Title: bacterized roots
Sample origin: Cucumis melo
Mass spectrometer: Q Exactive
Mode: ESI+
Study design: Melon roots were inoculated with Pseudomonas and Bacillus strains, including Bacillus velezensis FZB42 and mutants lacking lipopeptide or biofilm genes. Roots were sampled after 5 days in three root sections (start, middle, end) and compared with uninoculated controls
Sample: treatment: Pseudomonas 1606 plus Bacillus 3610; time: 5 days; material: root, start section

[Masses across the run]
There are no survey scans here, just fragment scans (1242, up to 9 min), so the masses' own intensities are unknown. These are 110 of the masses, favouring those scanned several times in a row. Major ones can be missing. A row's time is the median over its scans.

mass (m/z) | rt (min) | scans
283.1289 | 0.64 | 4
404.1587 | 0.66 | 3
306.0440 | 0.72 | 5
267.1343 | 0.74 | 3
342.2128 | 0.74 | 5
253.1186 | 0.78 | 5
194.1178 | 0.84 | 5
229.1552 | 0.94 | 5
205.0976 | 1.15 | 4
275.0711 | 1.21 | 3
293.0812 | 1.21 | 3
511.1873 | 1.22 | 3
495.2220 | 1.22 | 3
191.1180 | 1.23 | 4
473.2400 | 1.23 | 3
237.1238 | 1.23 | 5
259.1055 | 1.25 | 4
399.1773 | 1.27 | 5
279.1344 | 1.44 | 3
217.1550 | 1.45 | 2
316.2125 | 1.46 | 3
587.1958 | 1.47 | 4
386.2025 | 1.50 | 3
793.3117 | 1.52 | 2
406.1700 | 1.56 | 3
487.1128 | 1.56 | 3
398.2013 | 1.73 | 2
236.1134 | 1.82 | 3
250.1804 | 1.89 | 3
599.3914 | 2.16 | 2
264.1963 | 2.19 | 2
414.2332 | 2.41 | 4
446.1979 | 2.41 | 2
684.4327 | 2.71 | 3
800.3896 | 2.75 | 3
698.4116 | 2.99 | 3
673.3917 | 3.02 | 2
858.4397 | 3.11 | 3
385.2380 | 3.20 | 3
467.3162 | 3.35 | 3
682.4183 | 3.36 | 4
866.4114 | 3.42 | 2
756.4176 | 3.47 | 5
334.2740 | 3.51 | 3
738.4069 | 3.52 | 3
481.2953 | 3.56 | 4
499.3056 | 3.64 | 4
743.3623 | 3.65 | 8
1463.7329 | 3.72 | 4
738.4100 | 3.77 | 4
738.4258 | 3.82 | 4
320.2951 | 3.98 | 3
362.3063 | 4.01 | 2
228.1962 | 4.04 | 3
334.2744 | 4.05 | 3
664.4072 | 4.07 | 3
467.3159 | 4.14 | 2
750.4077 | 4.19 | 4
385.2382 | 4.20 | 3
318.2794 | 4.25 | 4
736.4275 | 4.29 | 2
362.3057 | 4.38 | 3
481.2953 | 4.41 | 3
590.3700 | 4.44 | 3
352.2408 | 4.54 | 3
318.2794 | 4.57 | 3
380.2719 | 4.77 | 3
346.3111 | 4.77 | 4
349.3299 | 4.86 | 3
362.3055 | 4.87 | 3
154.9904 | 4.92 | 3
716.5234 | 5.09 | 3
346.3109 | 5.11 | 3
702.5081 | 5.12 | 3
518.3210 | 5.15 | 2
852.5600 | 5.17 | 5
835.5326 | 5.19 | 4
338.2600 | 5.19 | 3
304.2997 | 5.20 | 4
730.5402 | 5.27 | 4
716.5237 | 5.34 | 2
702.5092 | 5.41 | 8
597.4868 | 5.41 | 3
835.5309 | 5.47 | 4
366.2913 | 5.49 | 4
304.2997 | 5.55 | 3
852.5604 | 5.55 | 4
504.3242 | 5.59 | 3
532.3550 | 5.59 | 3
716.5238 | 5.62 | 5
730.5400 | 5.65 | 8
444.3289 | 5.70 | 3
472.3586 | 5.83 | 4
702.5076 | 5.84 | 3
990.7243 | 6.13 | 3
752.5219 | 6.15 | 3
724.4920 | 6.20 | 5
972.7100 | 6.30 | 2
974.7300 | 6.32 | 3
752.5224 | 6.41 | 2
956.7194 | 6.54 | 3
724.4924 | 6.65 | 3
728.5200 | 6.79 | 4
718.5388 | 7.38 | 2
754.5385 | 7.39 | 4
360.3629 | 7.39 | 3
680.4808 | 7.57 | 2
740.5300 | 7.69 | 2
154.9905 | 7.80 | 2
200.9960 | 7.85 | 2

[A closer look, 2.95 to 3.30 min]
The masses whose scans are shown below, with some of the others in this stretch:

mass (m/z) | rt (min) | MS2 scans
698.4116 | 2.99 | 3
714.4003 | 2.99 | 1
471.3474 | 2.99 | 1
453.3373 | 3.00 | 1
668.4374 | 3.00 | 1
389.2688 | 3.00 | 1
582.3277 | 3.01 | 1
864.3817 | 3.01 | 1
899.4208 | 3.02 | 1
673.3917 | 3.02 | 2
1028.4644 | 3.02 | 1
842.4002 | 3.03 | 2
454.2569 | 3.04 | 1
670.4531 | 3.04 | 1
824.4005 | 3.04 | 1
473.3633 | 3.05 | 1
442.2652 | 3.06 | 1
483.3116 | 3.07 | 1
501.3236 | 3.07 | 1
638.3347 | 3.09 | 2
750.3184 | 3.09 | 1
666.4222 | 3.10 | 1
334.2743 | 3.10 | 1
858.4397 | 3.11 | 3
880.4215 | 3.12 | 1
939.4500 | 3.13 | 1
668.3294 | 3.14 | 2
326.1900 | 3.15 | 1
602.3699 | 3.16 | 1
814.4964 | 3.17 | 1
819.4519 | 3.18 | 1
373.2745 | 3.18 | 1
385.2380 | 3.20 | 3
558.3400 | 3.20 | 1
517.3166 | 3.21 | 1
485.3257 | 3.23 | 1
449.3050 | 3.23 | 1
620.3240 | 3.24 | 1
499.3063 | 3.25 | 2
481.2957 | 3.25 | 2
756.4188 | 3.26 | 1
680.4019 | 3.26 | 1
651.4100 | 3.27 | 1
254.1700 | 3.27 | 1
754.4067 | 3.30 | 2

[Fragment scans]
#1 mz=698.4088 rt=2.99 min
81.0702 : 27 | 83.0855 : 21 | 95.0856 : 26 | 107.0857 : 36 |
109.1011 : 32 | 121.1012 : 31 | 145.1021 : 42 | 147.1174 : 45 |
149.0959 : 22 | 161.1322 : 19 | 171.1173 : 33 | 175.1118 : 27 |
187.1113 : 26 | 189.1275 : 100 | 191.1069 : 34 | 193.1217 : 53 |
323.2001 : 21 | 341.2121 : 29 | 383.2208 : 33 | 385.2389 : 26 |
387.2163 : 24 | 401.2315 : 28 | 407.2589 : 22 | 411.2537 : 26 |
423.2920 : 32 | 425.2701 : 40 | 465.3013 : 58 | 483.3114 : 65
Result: Best ion formula, uncertain: C36H60NO12+. A better scan would help confirm this.
Annotated peaks:
- 401.2315: C24H33O5+
- 387.2163: C23H31O5+
- 385.2389: C24H33O4+
- 383.2208: C24H31O4+
- 341.2121: C22H29O3+
- 323.2001: C22H27O2+
- 193.1217: C12H17O2+
- 191.1069: C12H15O2+
- 189.1275: C13H17O+
- 187.1113: C13H15O+
- 175.1118: C12H15O+
- 171.1173: C13H15+
- 161.1322: C12H17+
- 149.0959: C10H13O+
- 147.1174: C11H15+
- 145.1021: C11H13+
- 109.1011: C8H13+
- 107.0857: C8H11+
- 95.0856: C7H11+
- 83.0855: C6H11+
- 81.0702: C6H9+

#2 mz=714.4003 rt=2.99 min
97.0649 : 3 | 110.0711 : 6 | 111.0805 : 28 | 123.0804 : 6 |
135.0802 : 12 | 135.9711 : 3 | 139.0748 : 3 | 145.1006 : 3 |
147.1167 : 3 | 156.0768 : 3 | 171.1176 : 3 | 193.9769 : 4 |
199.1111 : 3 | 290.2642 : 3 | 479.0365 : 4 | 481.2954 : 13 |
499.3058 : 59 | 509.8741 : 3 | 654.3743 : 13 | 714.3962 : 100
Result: Low-mass fragments fit 171.1176 C13H15+, 156.0768 C6H10N3O2+, 147.1167 C11H15+, 123.0804 C8H11O+, 111.0805 C7H11O+, 110.0711 C5H8N3+, 97.0649 C6H9O+.

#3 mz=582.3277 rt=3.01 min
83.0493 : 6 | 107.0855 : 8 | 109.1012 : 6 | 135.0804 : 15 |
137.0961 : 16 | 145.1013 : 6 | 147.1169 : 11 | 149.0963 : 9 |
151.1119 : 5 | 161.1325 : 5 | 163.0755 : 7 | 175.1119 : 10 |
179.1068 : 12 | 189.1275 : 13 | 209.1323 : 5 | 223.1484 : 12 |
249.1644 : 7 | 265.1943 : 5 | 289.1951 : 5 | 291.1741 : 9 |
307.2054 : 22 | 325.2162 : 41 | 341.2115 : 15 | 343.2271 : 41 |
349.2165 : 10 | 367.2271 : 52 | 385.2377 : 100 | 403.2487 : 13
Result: Tentatively CC(=O)C1C(O)CC2(C)C3CC=C4C(CC(OC5OC(CO)C(O)C(O)C5O)C(=O)C4(C)C)C3(C)C(=O)CC12C or a related isomer (C30H44O10, [M+NH4]+).
Ranked candidates for C30H44O10 [M+NH4]+:
- CC(=O)C1C(O)CC2(C)C3CC=C4C(CC(OC5OC(CO)C(O)C(O)C5O)C(=O)C4(C)C)C3(C)C(=O)CC12C (0.39)
- not listed (0.61)
Annotated peaks:
- 403.2487: C24H35O5+
- 385.2377: C24H33O4+
- 343.2271: C22H31O3+
- 341.2115: C22H29O3+
- 325.2162: C22H29O2+
- 307.2054: C22H27O+
- 291.1741: C21H23O+
- 289.1951: C22H25+
- 265.1943: C20H25+
- 249.1644: C19H21+
- 223.1484: C17H19+
- 209.1323: C16H17+
- 189.1275: C13H17O+
- 179.1068: C11H15O2+
- 175.1119: C12H15O+
- 163.0755: C10H11O2+
- 161.1325: C12H17+
- 151.1119: C10H15O+
- 149.0963: C10H13O+
- 147.1169: C11H15+
- 145.1013: C11H13+
- 137.0961: C9H13O+
- 135.0804: C9H11O+
- 109.1012: C8H13+
- 107.0855: C8H11+
- 83.0493: C5H7O+

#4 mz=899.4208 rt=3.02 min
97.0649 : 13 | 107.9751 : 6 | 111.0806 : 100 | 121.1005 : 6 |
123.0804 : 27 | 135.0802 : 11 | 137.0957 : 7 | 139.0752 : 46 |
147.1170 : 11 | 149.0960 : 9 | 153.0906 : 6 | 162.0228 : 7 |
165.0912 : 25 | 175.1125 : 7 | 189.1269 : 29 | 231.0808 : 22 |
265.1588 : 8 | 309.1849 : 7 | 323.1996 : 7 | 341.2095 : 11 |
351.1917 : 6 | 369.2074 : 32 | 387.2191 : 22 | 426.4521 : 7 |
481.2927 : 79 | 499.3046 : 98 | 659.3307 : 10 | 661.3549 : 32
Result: Low-mass fragments fit 149.0960 C10H13O+, 147.1170 C11H15+, 135.0802 C9H11O+, 123.0804 C8H11O+, 111.0806 C7H11O+, 97.0649 C6H9O+.

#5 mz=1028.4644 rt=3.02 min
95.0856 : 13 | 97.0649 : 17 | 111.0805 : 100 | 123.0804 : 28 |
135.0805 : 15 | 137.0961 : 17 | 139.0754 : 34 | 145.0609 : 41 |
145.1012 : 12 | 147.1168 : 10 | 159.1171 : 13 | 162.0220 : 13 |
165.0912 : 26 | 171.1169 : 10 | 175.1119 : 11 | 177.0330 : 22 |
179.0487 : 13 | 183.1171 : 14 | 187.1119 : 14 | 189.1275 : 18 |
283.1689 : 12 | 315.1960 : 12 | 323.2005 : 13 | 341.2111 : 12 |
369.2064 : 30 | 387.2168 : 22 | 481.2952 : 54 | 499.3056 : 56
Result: C48H74N3O19S+; most likely C48H73N3O19S as [M+H]+. No structure assigned. Likely class: Steroids and steroid derivatives.
Annotated peaks:
- 315.1960: C20H27O3+
- 189.1275: C13H17O+
- 187.1119: C13H15O+
- 183.1171: C14H15+
- 175.1119: C12H15O+
- 171.1169: C13H15+
- 165.0912: C10H13O2+
- 162.0220: C5H8NO3S+
- 159.1171: C12H15+
- 147.1168: C11H15+
- 145.1012: C11H13+
- 145.0609: C5H9N2O3+
- 139.0754: C8H11O2+
- 137.0961: C9H13O+
- 135.0805: C9H11O+
- 123.0804: C8H11O+
- 111.0805: C7H11O+
- 97.0649: C6H9O+
- 95.0856: C7H11+

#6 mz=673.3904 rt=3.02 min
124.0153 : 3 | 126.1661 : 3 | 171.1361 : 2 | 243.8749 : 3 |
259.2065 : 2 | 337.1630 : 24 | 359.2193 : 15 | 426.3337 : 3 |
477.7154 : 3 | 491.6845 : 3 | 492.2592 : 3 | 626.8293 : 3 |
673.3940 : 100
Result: Best ion formula, uncertain: C36H58NaO10+. A better scan would help confirm this.
Annotated peaks:
- 673.3940: C36H58NaO10+ precursor
- 359.2193: C20H32NaO4+
- 337.1630: C16H26NaO6+
- 259.2065: C18H27O+
- 124.0153: C6H4O3+•

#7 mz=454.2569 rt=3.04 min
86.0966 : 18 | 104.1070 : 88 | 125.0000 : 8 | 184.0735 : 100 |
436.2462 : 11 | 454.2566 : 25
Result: C20H41NO8P+; most likely C20H40NO8P as [M+H]+. No structure assigned. Likely class: Glycerophospholipids.
Annotated peaks:
- 454.2566: C20H41NO8P+ precursor
- 436.2462: C20H39NO7P+ (H2O lost)
- 184.0735: C5H15NO4P+
- 125.0000: C2H6O4P+
- 104.1070: C5H14NO+
- 86.0966: C5H12N+

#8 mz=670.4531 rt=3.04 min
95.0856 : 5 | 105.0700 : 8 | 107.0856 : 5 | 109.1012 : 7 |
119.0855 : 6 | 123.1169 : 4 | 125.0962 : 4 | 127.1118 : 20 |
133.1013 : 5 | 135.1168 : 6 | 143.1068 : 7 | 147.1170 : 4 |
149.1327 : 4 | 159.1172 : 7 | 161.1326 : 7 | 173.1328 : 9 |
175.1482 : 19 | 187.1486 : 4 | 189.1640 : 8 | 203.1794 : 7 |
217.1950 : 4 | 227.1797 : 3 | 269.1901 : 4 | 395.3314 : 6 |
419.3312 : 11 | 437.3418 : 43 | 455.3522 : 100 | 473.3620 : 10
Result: C36H64NO10+; most likely C36H60O10 as [M+NH4]+. No structure assigned. Some main peaks are unassigned, so the spectrum may be mixed.

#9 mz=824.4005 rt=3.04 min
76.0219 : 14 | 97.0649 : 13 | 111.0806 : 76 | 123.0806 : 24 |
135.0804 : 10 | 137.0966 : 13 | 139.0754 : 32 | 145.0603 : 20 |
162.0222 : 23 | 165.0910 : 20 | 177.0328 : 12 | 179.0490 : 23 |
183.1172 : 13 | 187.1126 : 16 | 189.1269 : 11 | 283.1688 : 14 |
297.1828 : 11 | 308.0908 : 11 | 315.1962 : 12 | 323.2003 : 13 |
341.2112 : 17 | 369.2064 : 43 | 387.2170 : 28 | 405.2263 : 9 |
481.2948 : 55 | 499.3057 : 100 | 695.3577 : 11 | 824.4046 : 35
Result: Best ion formula, uncertain: C40H62N3O13S+.
Annotated peaks:
- 824.4046: C40H62N3O13S+ precursor
- 695.3577: C35H55N2O10S+
- 315.1962: C20H27O3+
- 297.1828: C18H23N3O+•
- 189.1269: C13H17O+
- 187.1126: C13H15O+
- 183.1172: C14H15+
- 165.0910: C10H13O2+
- 162.0222: C5H8NO3S+
- 145.0603: C5H9N2O3+
- 139.0754: C8H11O2+
- 137.0966: C9H13O+
- 135.0804: C9H11O+
- 123.0806: C8H11O+
- 111.0806: C7H11O+
- 97.0649: C6H9O+
- 76.0219: C2H6NS+

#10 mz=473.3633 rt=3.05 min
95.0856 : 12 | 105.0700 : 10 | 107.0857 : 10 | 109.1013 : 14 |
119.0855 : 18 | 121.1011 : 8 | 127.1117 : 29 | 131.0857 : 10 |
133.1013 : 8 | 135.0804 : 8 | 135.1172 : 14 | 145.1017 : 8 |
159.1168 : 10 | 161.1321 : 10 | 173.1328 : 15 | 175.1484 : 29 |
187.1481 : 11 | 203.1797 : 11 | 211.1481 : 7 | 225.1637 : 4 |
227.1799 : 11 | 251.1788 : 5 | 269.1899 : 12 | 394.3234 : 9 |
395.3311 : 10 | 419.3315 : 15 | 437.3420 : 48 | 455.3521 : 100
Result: C30H49O4+; most likely C30H48O4 as [M+H]+. No structure assigned.
Annotated peaks:
- 455.3521: C30H47O3+ (H2O lost)
- 437.3420: C30H45O2+ (2 H2O lost)
- 419.3315: C30H43O+ (3 H2O lost)
- 395.3311: C28H43O+ (C2H6O3 lost)
- 269.1899: C19H25O+
- 251.1788: C19H23+
- 227.1799: C17H23+
- 225.1637: C17H21+
- 211.1481: C16H19+
- 203.1797: C15H23+
- 187.1481: C14H19+
- 175.1484: C13H19+
- 173.1328: C13H17+
- 161.1321: C12H17+
- 159.1168: C12H15+
- 145.1017: C11H13+
- 135.1172: C10H15+
- 135.0804: C9H11O+
- 133.1013: C10H13+
- 131.0857: C10H11+
- 127.1117: C8H15O+
- 119.0855: C9H11+
- 109.1013: C8H13+
- 107.0857: C8H11+
- 105.0700: C8H9+
- 95.0856: C7H11+

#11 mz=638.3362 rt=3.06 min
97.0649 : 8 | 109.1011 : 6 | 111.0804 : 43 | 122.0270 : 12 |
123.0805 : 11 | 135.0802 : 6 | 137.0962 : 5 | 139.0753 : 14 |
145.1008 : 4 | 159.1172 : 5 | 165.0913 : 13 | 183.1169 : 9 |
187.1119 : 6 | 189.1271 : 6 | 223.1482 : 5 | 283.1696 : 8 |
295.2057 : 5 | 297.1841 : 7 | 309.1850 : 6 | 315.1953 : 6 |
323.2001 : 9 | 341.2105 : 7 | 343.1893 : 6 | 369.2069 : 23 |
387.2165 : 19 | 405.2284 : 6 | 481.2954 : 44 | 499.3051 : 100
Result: C33H52NO9S+; most likely C33H51NO9S as [M+H]+. No structure assigned.
Ranked candidates for C33H51NO9S [M+H]+:
- CC1(C)C(=O)C(O)CC2C1=CCC1C2(C)C(=O)CC2(C)C(C(C)(O)C(=O)CC(SCC(N)C(=O)O)C(C)(C)O)C(O)CC12C (in silico) (0.14)
- not listed (0.86)
Annotated peaks:
- 499.3051: C30H43O6+
- 481.2954: C30H41O5+
- 405.2284: C23H33O6+
- 387.2165: C23H31O5+
- 369.2069: C23H29O4+
- 343.1893: C21H27O4+
- 341.2105: C22H29O3+
- 323.2001: C22H27O2+
- 315.1953: C20H27O3+
- 309.1850: C21H25O2+
- 297.1841: C20H25O2+
- 295.2057: C21H27O+
- 283.1696: C19H23O2+
- 223.1482: C17H19+
- 189.1271: C13H17O+
- 187.1119: C13H15O+
- 183.1169: C14H15+
- 165.0913: C10H13O2+
- 159.1172: C12H15+
- 145.1008: C11H13+
- 139.0753: C8H11O2+
- 137.0962: C9H13O+
- 135.0802: C9H11O+
- 123.0805: C8H11O+
- 122.0270: C3H8NO2S+
- 111.0804: C7H11O+
- 109.1011: C8H13+
- 97.0649: C6H9O+

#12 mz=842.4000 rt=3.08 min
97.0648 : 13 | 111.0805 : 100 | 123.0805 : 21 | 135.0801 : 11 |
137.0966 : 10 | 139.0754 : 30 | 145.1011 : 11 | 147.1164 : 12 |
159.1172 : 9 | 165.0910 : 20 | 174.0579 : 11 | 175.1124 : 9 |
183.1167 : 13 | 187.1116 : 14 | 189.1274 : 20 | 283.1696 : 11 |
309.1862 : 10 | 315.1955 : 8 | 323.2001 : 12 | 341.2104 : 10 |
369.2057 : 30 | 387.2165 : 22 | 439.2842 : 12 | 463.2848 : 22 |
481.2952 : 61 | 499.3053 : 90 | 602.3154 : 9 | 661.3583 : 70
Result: Best ion formula, uncertain: C41H64NO15S+.
Annotated peaks:
- 499.3053: C30H43O6+
- 481.2952: C30H41O5+
- 463.2848: C30H39O4+
- 439.2842: C28H39O4+
- 387.2165: C23H31O5+
- 369.2057: C23H29O4+
- 341.2104: C22H29O3+
- 323.2001: C22H27O2+
- 315.1955: C20H27O3+
- 309.1862: C21H25O2+
- 283.1696: C19H23O2+
- 189.1274: C13H17O+
- 187.1116: C13H15O+
- 183.1167: C14H15+
- 175.1124: C12H15O+
- 174.0579: C7H12NO2S+
- 165.0910: C10H13O2+
- 159.1172: C12H15+
- 147.1164: C11H15+
- 145.1011: C11H13+
- 139.0754: C8H11O2+
- 137.0966: C9H13O+
- 135.0801: C9H11O+
- 123.0805: C8H11O+
- 111.0805: C7H11O+
- 97.0648: C6H9O+

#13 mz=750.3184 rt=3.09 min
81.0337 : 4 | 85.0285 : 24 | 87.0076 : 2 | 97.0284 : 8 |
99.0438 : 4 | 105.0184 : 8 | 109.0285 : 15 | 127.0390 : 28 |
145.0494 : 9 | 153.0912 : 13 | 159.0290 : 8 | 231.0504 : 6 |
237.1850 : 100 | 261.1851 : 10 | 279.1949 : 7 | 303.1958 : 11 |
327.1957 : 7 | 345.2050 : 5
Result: C33H52NO18+; most likely C33H48O18 as [M+NH4]+. No structure assigned.
Annotated peaks:
- 345.2050: C21H29O4+
- 327.1957: C21H27O3+
- 303.1958: C19H27O3+
- 279.1949: C17H27O3+
- 261.1851: C17H25O2+
- 237.1850: C15H25O2+
- 231.0504: C9H11O7+
- 159.0290: C6H7O5+
- 153.0912: C9H13O2+
- 145.0494: C6H9O4+
- 127.0390: C6H7O3+
- 109.0285: C6H5O2+
- 105.0184: C3H5O4+
- 97.0284: C5H5O2+
- 85.0285: C4H5O2+
- 81.0337: C5H5O+

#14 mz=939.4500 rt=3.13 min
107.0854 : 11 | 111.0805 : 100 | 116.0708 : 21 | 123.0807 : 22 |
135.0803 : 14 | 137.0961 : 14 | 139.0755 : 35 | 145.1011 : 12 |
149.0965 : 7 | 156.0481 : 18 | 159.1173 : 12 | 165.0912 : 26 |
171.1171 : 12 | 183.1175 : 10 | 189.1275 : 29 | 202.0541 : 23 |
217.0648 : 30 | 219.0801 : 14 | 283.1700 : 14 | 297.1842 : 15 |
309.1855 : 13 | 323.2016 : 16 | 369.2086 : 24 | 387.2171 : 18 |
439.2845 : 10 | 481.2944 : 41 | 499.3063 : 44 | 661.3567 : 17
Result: Low-mass fragments fit 171.1171 C13H15+, 159.1173 C12H15+, 149.0965 C10H13O+, 145.1011 C11H13+, 137.0961 C9H13O+, 135.0803 C9H11O+, 123.0807 C8H11O+, 116.0708 C5H10NO2+, 111.0805 C7H11O+, 107.0854 C8H11+.

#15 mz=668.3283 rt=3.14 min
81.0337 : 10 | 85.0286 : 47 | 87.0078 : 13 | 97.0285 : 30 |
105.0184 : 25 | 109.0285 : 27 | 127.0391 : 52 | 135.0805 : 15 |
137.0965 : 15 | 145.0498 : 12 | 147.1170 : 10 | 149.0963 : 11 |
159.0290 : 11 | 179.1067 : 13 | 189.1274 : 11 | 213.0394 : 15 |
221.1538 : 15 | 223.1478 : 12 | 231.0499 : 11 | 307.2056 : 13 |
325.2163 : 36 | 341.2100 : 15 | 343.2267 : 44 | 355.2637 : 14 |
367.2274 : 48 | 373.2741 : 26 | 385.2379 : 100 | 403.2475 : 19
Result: Best ion formula, uncertain: C33H50NO13+.
Annotated peaks:
- 403.2475: C24H35O5+
- 385.2379: C24H33O4+
- 373.2741: C24H37O3+
- 367.2274: C24H31O3+
- 355.2637: C24H35O2+
- 343.2267: C22H31O3+
- 341.2100: C22H29O3+
- 325.2163: C22H29O2+
- 307.2056: C22H27O+
- 231.0499: C9H11O7+
- 223.1478: C17H19+
- 221.1538: C14H21O2+
- 213.0394: C9H9O6+
- 189.1274: C13H17O+
- 179.1067: C11H15O2+
- 159.0290: C6H7O5+
- 149.0963: C10H13O+
- 147.1170: C11H15+
- 145.0498: C6H9O4+
- 137.0965: C9H13O+
- 135.0805: C9H11O+
- 127.0391: C6H7O3+
- 109.0285: C6H5O2+
- 105.0184: C3H5O4+
- 97.0285: C5H5O2+
- 87.0078: C3H3O3+
- 85.0286: C4H5O2+
- 81.0337: C5H5O+

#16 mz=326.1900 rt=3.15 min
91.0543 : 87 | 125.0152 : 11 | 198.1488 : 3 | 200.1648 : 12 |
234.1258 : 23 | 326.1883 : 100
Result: Low-mass fragments fit 91.0543 C7H7+. Often a marker: 91.0543 (benzyl or tropylium); isomers are possible. Formula candidates: C16H28N3O2S+, score 0.26.

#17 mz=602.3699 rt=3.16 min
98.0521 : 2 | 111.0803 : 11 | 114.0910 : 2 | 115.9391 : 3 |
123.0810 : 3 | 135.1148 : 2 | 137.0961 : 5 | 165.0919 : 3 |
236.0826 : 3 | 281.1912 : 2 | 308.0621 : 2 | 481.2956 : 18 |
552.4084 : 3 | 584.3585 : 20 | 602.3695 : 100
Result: Best ion formula, uncertain: C34H52NO8+. A better scan would help confirm this.
Annotated peaks:
- 602.3695: C34H52NO8+ precursor
- 584.3585: C34H50NO7+ (H2O lost)
- 481.2956: C30H41O5+
- 281.1912: C20H25O+
- 236.0826: C16H12O2+•
- 165.0919: C10H13O2+
- 137.0961: C9H13O+
- 123.0810: C8H11O+
- 114.0910: C6H12NO+
- 111.0803: C7H11O+

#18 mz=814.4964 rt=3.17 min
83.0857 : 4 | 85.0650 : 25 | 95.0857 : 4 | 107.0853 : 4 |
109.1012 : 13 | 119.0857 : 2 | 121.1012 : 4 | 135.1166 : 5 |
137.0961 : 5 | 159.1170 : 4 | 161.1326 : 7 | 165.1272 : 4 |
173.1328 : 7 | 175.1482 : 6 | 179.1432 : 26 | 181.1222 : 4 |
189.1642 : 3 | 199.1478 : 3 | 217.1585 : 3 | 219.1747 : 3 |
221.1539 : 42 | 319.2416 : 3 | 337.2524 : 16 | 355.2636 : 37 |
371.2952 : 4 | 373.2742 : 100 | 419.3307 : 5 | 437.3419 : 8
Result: C42H72NO14+; most likely C42H68O14 as [M+NH4]+. No structure assigned. Likely class: Steroids and steroid derivatives. Another ion of the same compound would help confirm this.
Annotated peaks:
- 437.3419: C30H45O2+
- 419.3307: C30H43O+
- 373.2742: C24H37O3+
- 371.2952: C25H39O2+
- 355.2636: C24H35O2+
- 337.2524: C24H33O+
- 221.1539: C14H21O2+
- 181.1222: C11H17O2+
- 179.1432: C12H19O+
- 175.1482: C13H19+
- 173.1328: C13H17+
- 161.1326: C12H17+
- 159.1170: C12H15+
- 137.0961: C9H13O+
- 135.1166: C10H15+
- 109.1012: C8H13+
- 85.0650: C5H9O+

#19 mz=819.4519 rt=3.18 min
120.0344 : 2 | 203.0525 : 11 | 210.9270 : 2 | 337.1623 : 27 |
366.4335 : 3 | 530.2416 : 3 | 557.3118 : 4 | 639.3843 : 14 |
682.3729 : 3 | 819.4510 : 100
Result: Elutes with scan 18, and the two masses fit one molecule, C42H68O14, as [M+NH4]+ there and [M+Na]+ here. So this ion is probably C42H68NaO14+.
Ranked candidates for C42H68O14 [M+Na]+:
- CC(C)(C=CCC(C)(O)C1CCC2(C)C3CC=C4C(CCC(OC5OC(CO)C(O)C(O)C5O)C4(C)C)C3(C)C(=O)CC12C)OC1OC(CO)C(O)C(O)C1O (in silico) (0.09)
- CC(=CCCC(C)(O)C1CCC2(C)C3CC=C4C(CCC(OC5OC(CO)C(O)C(O)C5O)C4(C)C)C3(C)C(=O)CC12C)COC1OC(CO)C(O)C(O)C1O (0.06)
- Gratioside, CC(C)(OC1OC(CO)C(O)C(O)C1O)C1CCC(C)(C2CCC3(C)C4CC=C5C(CCC(OC6OC(CO)C(O)C(O)C6O)C5(C)C)C4(C)C(=O)CC23C)O1 (0.03)
- not listed (0.82)
Annotated peaks:
- 819.4510: C42H68NaO14+ precursor
- 557.3118: C32H45O8+
- 337.1623: C16H26NaO6+
- 203.0525: C6H12NaO6+

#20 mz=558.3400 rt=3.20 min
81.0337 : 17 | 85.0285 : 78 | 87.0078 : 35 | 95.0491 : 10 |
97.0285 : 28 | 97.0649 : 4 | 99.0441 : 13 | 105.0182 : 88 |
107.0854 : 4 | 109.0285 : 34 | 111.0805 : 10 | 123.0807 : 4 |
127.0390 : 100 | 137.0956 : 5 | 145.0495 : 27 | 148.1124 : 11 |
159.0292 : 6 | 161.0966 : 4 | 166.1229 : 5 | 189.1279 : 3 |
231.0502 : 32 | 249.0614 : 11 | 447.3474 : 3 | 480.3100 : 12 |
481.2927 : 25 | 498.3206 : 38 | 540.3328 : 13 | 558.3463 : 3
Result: Formula candidates: C25H53NO10P+, score 0.62; C30H49NNaO7+, score 0.19. Top candidate: [M+H]+ of C25H52NO10P. Assuming C25H53NO10P+: fragments: 498.3206 C23H49NO8P+, 481.2927 C23H46O8P+, 480.3100 C23H47NO7P+, 231.0502 C9H11O7+, 166.1229 C10H16NO+, 161.0966 C11H13O+, 159.0292 C6H7O5+, 148.1124 C10H14N+, 145.0495 C6H9O4+, 137.0956 C9H13O+, 127.0390 C6H7O3+, 123.0807 C8H11O+, 111.0805 C7H11O+, 109.0285 C6H5O2+, 107.0854 C8H11+, 105.0182 C3H5O4+, 99.0441 C5H7O2+, 97.0649 C6H9O+, 97.0285 C5H5O2+, 95.0491 C6H7O+, 87.0078 C3H3O3+, 85.0285 C4H5O2+, 81.0337 C5H5O+.

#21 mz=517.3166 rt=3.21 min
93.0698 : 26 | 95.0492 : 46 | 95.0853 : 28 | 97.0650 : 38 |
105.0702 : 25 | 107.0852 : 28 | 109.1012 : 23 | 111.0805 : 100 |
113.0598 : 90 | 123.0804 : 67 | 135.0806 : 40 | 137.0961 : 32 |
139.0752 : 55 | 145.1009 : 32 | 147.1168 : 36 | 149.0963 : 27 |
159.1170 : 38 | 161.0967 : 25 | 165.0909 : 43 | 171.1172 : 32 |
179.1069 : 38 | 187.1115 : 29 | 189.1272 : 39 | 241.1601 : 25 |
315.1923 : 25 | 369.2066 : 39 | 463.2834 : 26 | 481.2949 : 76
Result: C30H45O7+; most likely C30H44O7 as [M+H]+. No structure assigned. Likely class: Steroids and steroid derivatives.
Ranked candidates for C30H44O7 [M+H]+:
- Cucurbitacin D, CC(C)(O)C=CC(=O)C(C)(O)C1C(O)CC2(C)C3CC=C4C(CC(O)C(=O)C4(C)C)C3(C)C(=O)CC12C (0.14)
- not listed (0.86)
Annotated peaks:
- 481.2949: C30H41O5+ (2 H2O lost)
- 463.2834: C30H39O4+ (3 H2O lost)
- 369.2066: C23H29O4+
- 189.1272: C13H17O+
- 187.1115: C13H15O+
- 179.1069: C11H15O2+
- 171.1172: C13H15+
- 165.0909: C10H13O2+
- 161.0967: C11H13O+
- 159.1170: C12H15+
- 149.0963: C10H13O+
- 147.1168: C11H15+
- 145.1009: C11H13+
- 139.0752: C8H11O2+
- 137.0961: C9H13O+
- 135.0806: C9H11O+
- 123.0804: C8H11O+
- 113.0598: C6H9O2+
- 111.0805: C7H11O+
- 109.1012: C8H13+
- 107.0852: C8H11+
- 105.0702: C8H9+
- 97.0650: C6H9O+
- 95.0853: C7H11+
- 95.0492: C6H7O+
- 93.0698: C7H9+

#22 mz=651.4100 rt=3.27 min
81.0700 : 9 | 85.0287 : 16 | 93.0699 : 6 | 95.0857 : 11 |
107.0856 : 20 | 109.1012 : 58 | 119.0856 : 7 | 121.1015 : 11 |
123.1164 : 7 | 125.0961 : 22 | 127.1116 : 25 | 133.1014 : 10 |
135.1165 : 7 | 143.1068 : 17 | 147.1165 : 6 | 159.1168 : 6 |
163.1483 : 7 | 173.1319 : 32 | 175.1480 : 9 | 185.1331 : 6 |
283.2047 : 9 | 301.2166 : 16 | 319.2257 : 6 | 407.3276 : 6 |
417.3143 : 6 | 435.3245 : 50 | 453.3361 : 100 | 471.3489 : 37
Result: Ion formula C36H59O10+; adduct and structure open.
Annotated peaks:
- 471.3489: C30H47O4+
- 453.3361: C30H45O3+
- 319.2257: C20H31O3+
- 301.2166: C20H29O2+
- 283.2047: C20H27O+
- 185.1331: C14H17+
- 175.1480: C13H19+
- 173.1319: C13H17+
- 163.1483: C12H19+
- 159.1168: C12H15+
- 147.1165: C11H15+
- 143.1068: C8H15O2+
- 135.1165: C10H15+
- 133.1014: C10H13+
- 127.1116: C8H15O+
- 125.0961: C8H13O+
- 123.1164: C9H15+
- 119.0856: C9H11+
- 109.1012: C8H13+
- 107.0856: C8H11+
- 95.0857: C7H11+
- 93.0699: C7H9+
- 85.0287: C4H5O2+
- 81.0700: C6H9+

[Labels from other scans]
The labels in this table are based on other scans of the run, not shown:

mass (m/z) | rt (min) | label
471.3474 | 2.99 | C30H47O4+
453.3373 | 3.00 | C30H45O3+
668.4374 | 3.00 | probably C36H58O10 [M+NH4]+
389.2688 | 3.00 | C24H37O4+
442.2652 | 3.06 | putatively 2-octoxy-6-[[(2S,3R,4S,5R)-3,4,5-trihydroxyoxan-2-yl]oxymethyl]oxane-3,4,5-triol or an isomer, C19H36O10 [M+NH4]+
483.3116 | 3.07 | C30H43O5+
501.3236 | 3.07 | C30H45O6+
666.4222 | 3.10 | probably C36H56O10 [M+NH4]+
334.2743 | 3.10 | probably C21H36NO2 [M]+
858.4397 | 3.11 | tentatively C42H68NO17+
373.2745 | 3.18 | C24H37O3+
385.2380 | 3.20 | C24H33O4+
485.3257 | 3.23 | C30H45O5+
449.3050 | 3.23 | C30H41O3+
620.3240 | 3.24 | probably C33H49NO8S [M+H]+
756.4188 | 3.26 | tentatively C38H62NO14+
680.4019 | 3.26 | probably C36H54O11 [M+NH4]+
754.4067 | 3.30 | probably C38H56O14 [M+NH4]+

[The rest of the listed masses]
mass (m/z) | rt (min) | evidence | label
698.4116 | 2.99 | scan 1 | tentatively C36H60NO12+
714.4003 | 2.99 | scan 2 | unlabelled
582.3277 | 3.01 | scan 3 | tentatively CC(=O)C1C(O)CC2(C)C3CC=C4C(CC(OC5OC(CO)C(O)C(O)C5O)C(=O)C4(C)C)C3(C)C(=O)CC12C or an isomer, C30H44O10 [M+NH4]+
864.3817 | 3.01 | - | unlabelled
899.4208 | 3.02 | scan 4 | unlabelled
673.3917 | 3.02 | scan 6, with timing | probably [M+Na]+ of the molecule that gives 668.4374 (C36H58O10)
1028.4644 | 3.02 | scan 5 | probably C48H73N3O19S [M+H]+
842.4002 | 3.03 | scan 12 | tentatively C41H64NO15S+
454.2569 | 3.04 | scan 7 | probably C20H40NO8P [M+H]+
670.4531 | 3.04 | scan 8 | probably C36H60O10 [M+NH4]+ (the spectrum may be mixed)
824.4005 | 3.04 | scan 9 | tentatively C40H62N3O13S+
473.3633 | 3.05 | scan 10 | probably C30H48O4 [M+H]+
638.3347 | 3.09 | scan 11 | probably C33H51NO9S [M+H]+
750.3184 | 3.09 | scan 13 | probably C33H48O18 [M+NH4]+
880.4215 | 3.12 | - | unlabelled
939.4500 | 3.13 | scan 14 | unlabelled
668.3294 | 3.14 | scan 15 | tentatively C33H50NO13+
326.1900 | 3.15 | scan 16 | unlabelled
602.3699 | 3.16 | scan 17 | tentatively C34H52NO8+
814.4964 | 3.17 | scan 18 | probably C42H68O14 [M+NH4]+
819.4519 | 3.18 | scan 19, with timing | probably [M+Na]+ of the molecule that gives 814.4964 (C42H68O14)
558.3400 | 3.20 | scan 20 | unlabelled
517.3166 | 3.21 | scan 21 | probably C30H44O7 [M+H]+
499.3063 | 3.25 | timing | probably [M+H-H2O]+ of the molecule that gives 517.3166 (C30H44O7)
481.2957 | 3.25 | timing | probably [M+H-2H2O]+ of the molecule that gives 517.3166 (C30H44O7)
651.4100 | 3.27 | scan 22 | C36H59O10+
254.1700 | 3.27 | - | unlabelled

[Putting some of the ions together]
- At 3.00 min, 2 masses probably come from one molecule, C36H58O10: 668.4374 [M+NH4]+ and 673.3917 [M+Na]+.
- At 3.17 min, 2 masses probably come from one molecule, C42H68O14: 814.4964 [M+NH4]+ and 819.4519 [M+Na]+.
- At 3.21 min, 3 masses probably come from one molecule, C30H44O7: 517.3166 [M+H]+, 499.3063 [M+H-H2O]+ and 481.2957 [M+H-2H2O]+.